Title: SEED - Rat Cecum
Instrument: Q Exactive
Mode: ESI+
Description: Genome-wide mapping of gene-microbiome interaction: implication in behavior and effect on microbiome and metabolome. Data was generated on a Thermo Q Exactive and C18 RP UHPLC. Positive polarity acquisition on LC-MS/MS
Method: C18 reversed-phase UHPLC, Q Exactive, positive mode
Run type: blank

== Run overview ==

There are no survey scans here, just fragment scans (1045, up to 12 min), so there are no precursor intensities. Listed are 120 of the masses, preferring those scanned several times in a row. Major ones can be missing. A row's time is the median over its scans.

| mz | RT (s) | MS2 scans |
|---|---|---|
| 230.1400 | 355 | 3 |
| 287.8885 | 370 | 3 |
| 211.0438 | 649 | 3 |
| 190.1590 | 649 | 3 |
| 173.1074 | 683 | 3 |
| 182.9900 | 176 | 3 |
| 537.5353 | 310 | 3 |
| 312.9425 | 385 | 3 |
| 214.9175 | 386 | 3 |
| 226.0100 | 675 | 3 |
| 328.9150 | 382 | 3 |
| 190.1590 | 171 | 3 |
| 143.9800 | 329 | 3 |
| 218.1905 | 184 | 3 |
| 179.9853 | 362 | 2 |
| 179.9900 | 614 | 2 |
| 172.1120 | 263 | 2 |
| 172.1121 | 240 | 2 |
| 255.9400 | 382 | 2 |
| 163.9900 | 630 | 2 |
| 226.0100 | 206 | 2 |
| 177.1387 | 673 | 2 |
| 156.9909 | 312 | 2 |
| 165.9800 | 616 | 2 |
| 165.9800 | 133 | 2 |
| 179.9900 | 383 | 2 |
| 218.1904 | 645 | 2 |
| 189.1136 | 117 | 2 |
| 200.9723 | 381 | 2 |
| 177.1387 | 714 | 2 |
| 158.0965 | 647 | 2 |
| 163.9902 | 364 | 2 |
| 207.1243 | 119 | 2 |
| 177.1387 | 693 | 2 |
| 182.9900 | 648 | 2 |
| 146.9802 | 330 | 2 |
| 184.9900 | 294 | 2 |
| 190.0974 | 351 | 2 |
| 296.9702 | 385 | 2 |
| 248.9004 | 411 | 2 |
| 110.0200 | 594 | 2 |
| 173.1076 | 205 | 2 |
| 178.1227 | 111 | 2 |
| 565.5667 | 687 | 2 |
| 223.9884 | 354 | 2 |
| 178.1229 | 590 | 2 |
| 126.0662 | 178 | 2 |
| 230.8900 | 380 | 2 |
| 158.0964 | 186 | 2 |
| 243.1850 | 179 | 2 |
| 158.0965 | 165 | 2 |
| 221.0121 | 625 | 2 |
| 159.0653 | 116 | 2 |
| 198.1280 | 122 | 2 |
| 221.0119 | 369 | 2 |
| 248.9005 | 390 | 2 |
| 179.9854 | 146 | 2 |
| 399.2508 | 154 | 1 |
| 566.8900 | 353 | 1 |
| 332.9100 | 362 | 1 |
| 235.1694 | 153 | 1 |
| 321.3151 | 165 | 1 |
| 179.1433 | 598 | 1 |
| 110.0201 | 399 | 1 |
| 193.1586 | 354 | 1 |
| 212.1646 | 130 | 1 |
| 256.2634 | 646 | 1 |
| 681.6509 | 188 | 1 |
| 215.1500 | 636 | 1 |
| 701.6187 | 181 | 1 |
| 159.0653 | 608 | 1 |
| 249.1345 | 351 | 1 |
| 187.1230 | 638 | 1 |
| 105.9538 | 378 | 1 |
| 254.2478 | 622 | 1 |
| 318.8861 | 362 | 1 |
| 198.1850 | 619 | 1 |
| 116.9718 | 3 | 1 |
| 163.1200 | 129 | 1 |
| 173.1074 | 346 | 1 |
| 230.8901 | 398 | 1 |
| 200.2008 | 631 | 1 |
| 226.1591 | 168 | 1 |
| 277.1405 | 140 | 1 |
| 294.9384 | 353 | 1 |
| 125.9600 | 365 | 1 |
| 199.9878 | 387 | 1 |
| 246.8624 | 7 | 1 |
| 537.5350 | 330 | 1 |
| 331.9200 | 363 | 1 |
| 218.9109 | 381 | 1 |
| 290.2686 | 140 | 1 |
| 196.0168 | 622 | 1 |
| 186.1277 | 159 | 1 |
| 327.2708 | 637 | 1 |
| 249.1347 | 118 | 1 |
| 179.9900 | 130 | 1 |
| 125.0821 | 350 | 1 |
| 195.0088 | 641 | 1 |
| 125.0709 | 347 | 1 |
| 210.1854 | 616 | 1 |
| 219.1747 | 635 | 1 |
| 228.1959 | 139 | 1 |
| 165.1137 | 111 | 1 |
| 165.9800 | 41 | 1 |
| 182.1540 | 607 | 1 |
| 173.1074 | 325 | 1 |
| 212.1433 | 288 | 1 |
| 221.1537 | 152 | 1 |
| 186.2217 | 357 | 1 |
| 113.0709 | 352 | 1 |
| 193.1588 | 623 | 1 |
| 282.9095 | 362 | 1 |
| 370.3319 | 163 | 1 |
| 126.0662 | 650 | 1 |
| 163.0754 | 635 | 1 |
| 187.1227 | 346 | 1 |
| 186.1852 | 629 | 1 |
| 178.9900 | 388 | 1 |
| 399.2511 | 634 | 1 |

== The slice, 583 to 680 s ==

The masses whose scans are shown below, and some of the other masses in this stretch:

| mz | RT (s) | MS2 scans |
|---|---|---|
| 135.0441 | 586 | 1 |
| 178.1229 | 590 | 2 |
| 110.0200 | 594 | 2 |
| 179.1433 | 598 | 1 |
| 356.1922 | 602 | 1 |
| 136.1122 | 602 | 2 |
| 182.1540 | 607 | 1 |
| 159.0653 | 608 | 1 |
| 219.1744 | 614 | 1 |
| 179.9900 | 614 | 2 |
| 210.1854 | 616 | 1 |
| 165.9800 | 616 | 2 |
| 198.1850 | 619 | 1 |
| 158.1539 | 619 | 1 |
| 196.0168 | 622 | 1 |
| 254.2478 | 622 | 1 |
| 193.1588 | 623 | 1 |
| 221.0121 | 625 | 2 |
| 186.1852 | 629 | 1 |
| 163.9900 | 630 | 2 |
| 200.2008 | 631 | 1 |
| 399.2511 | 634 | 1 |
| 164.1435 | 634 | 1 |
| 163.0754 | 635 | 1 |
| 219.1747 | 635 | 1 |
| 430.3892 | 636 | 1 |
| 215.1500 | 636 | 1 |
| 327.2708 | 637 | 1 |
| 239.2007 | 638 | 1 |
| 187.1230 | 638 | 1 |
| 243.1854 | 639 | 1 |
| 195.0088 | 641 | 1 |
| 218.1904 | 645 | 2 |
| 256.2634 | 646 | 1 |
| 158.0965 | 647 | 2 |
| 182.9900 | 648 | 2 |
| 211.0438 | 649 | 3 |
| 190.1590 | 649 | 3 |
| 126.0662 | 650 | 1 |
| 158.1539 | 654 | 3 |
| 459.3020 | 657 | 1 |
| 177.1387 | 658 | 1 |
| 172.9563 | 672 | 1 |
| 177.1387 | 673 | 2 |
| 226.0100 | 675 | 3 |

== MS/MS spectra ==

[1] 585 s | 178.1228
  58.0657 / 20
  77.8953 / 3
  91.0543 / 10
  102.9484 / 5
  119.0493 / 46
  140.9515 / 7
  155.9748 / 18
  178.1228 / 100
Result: Composition C11H16NO+; not identified further. Confidence 1.00.
Assigned peaks:
- 178.1228 C11H16NO+ (precursor)
- 119.0493 C8H7O+
- 91.0543 C7H7+
- 58.0657 C3H8N+
Chance of each structure for C11H16NO [M]+:
- trimethyl(phenacyl)azanium, C[N+](C)(C)CC(=O)c1ccccc1 23%
- (3-formylphenyl)methyl-trimethylazanium, C[N+](C)(C)Cc1cccc(C=O)c1 18%
- (2-formylphenyl)methyl-trimethylazanium, C[N+](C)(C)Cc1ccccc1C=O 17%
- (4-formylphenyl)methyl-trimethylazanium, C[N+](C)(C)Cc1ccc(C=O)cc1 4%
- not listed 38%

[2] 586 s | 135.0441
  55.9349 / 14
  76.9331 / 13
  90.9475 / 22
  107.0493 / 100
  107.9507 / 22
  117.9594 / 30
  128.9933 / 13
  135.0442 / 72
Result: Composition C8H7O2+; not identified further. Possibly formed in the source.

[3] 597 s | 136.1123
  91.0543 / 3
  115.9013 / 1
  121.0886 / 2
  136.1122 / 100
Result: Composition C9H14N+; not identified further. Confidence 1.00.
Assigned peaks:
- 136.1122 C9H14N+ (precursor)
- 121.0886 C8H11N+•
- 91.0543 C7H7+

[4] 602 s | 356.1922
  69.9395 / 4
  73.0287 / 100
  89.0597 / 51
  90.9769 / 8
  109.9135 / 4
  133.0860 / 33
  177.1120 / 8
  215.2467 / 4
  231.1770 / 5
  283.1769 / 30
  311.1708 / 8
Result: Likely formula C14H26O9 ([M+NH4]+, ion C14H30NO9+). Confidence 0.72.
Assigned peaks:
- 311.1708 C13H27O8+
- 177.1120 C8H17O4+
- 133.0860 C6H13O3+
- 89.0597 C4H9O2+
- 73.0287 C3H5O2+
Chance of each structure for C14H26O9 [M+NH4]+:
- O=C(O)CCOCCOCCOCCOCCOCCC(=O)O 17%
- O=COCCOCCOCCOCCOCCOCCOC=O (in silico) 6%
- not listed 77%

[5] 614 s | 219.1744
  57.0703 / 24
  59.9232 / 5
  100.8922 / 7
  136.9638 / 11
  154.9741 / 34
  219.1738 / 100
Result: Likely formula C15H22O ([M+H]+, ion C15H23O+).

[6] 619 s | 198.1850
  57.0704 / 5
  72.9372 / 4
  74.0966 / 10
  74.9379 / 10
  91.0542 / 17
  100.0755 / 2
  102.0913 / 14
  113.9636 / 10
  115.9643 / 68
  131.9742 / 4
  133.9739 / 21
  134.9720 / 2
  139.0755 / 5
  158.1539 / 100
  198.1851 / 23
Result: Best ion formula, uncertain: C12H24NO+. This spectrum alone may not be enough to confirm it. Confidence 0.71.
Assigned peaks:
- 198.1851 C12H24NO+ (precursor)
- 158.1539 C9H20NO+
- 102.0913 C5H12NO+
- 91.0542 C7H7+
- 74.0966 C4H12N+
- 57.0704 C4H9+

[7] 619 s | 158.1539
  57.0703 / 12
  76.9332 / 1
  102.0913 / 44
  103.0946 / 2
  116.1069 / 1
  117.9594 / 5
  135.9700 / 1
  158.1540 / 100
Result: Likely formula C9H19NO ([M+H]+, ion C9H20NO+). Confidence 0.98.
Assigned peaks:
- 158.1540 C9H20NO+ (precursor)
- 102.0913 C5H12NO+
- 57.0703 C4H9+

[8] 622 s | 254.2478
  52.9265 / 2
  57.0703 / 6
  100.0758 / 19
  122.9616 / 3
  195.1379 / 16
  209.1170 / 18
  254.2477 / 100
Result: Composition C16H32NO+; not identified further. A better scan would help confirm this.

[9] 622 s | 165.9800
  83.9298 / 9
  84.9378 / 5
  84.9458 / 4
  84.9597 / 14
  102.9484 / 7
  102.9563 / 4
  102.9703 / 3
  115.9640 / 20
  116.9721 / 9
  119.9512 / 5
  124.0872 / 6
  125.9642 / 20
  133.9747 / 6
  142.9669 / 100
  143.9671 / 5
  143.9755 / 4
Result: Likely inorganic or metal-containing ion. Confidence 0.80.

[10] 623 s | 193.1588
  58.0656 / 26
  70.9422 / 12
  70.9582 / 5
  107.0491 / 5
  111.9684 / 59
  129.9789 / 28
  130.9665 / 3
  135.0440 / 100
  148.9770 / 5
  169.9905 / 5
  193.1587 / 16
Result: Composition C13H21O+; not identified further. A better scan would help confirm this. Much of the strong signal is not assigned to this ion.

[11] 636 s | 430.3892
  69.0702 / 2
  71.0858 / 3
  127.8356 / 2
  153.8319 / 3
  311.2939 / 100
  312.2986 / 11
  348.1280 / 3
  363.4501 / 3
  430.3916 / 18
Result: Tentatively bis(2-hydroxyethyl)-methyl-(2-octadecanoyloxyethyl)azanium, CCCCCCCCCCCCCCCCCC(=O)OCC[N+](C)(CCO)CCO or a related isomer (C25H52NO4, [M]+). Confidence 0.51.
Assigned peaks:
- 430.3916 C25H52NO4+ (precursor)
- 311.2939 C20H39O2+
Chance of each structure:
- bis(2-hydroxyethyl)-methyl-(2-octadecanoyloxyethyl)azanium, CCCCCCCCCCCCCCCCCC(=O)OCC[N+](C)(CCO)CCO as [M]+ 36%
- 2-(2-prop-2-enoxyethoxy)ethyl octadecanoate, C=CCOCCOCCOC(=O)CCCCCCCCCCCCCCCCC as [M+NH4]+ 4%
- 2-[2-[2-(methylamino)ethoxy]ethoxy]ethyl octadecanoate, CCCCCCCCCCCCCCCCCC(=O)OCCOCCOCCNC as [M+H]+ 3%
- not listed 57%

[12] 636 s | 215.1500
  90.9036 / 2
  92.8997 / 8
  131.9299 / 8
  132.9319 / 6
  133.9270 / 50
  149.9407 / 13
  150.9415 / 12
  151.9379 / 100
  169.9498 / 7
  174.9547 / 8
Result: Likely inorganic or metal-containing ion. Confidence 0.80.

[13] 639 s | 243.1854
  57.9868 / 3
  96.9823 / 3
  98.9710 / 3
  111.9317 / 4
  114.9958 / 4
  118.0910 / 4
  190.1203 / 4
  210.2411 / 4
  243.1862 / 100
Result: Best ion formula, uncertain: C16H23N2+. Another ion of the same compound would help confirm this.

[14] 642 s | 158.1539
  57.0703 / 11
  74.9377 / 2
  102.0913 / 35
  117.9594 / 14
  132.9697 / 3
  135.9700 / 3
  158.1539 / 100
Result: Likely formula C9H19NO ([M+H]+, ion C9H20NO+). Confidence 0.95.
Assigned peaks:
- 158.1539 C9H20NO+ (precursor)
- 102.0913 C5H12NO+
- 57.0703 C4H9+

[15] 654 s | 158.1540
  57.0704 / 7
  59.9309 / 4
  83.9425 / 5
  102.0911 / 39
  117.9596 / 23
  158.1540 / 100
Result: Likely formula C9H19NO ([M+H]+, ion C9H20NO+). Confidence 0.91.
Assigned peaks:
- 158.1540 C9H20NO+ (precursor)
- 102.0911 C5H12NO+
- 57.0704 C4H9+
Chance of each structure for C9H19NO [M+H]+:
- N,N-dibutylformamide, CCCCN(C=O)CCCC 43%
- N-tert-butyl-2,2-dimethylpropanamide, CC(C)(C)NC(=O)C(C)(C)C 5%
- not listed 52%

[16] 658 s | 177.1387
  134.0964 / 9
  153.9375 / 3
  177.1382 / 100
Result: Likely formula C11H16N2 ([M+H]+, ion C11H17N2+). Confidence 0.91.
Assigned peaks:
- 177.1382 C11H17N2+ (precursor)
- 134.0964 C9H12N+

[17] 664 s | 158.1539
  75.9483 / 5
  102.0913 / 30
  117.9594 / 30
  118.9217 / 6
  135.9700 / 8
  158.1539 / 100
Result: Likely formula C9H19NO ([M+H]+, ion C9H20NO+).

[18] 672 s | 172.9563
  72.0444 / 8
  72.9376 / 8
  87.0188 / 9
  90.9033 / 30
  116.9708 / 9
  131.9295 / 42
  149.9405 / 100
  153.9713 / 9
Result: Likely inorganic or metal-containing ion. Confidence 0.80.

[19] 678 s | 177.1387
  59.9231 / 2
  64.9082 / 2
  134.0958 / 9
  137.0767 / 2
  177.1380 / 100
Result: Likely formula C11H16N2 ([M+H]+, ion C11H17N2+). Confidence 0.92.
Assigned peaks:
- 177.1380 C11H17N2+ (precursor)
- 134.0958 C9H12N+
Chance of each structure for C11H16N2 [M+H]+:
- 1-(3-Methylphenyl)piperazine, Cc1cccc(N2CCNCC2)c1 28%
- not listed 72%

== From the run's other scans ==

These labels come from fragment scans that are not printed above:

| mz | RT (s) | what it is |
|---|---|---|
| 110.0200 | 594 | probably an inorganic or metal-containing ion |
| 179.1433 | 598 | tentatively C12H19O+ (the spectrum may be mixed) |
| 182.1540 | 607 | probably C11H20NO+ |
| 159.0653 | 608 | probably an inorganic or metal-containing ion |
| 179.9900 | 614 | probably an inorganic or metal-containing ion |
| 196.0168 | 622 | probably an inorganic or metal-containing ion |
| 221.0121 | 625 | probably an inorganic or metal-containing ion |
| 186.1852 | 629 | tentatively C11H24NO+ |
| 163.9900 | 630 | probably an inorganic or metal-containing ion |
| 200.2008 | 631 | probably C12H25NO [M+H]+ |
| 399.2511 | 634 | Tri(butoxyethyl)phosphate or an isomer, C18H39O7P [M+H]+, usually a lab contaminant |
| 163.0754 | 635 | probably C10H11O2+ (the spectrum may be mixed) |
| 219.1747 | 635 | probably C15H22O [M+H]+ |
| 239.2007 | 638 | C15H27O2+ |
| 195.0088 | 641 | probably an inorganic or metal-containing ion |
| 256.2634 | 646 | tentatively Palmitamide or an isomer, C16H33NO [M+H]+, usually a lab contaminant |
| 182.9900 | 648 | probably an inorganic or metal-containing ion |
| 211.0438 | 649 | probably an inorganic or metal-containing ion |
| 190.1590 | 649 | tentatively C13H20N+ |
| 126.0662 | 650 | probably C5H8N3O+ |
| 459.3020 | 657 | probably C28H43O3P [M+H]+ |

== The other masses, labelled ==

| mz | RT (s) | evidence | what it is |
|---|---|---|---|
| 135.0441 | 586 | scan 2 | probably C8H7O2+ |
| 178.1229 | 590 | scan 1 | C11H16NO+ |
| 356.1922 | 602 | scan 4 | probably C14H26O9 [M+NH4]+ |
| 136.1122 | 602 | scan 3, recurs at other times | C9H14N+ (perhaps background, or a peak's tail) |
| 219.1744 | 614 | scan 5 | probably C15H22O [M+H]+ |
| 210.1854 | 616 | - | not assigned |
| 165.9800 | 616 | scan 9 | probably an inorganic or metal-containing ion |
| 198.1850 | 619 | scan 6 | tentatively C12H24NO+ |
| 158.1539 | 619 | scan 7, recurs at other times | probably C9H19NO [M+H]+ (perhaps background, or a peak's tail) |
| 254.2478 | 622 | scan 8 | probably C16H32NO+ |
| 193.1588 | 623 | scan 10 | probably C13H21O+ (the spectrum may be mixed) |
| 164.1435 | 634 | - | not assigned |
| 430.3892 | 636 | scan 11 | tentatively bis(2-hydroxyethyl)-methyl-(2-octadecanoyloxyethyl)azanium or an isomer, C25H52NO4 [M]+, usually a lab contaminant |
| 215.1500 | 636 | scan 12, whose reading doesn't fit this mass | not assigned |
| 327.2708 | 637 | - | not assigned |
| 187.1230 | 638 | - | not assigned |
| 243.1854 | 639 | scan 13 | tentatively C16H23N2+ |
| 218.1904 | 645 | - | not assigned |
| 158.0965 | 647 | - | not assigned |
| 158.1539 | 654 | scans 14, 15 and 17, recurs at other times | probably C9H19NO [M+H]+ (perhaps background, or a peak's tail) |
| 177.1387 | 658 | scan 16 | probably C11H16N2 [M+H]+ |
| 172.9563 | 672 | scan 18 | probably an inorganic or metal-containing ion |
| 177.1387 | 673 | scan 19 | probably C11H16N2 [M+H]+ |
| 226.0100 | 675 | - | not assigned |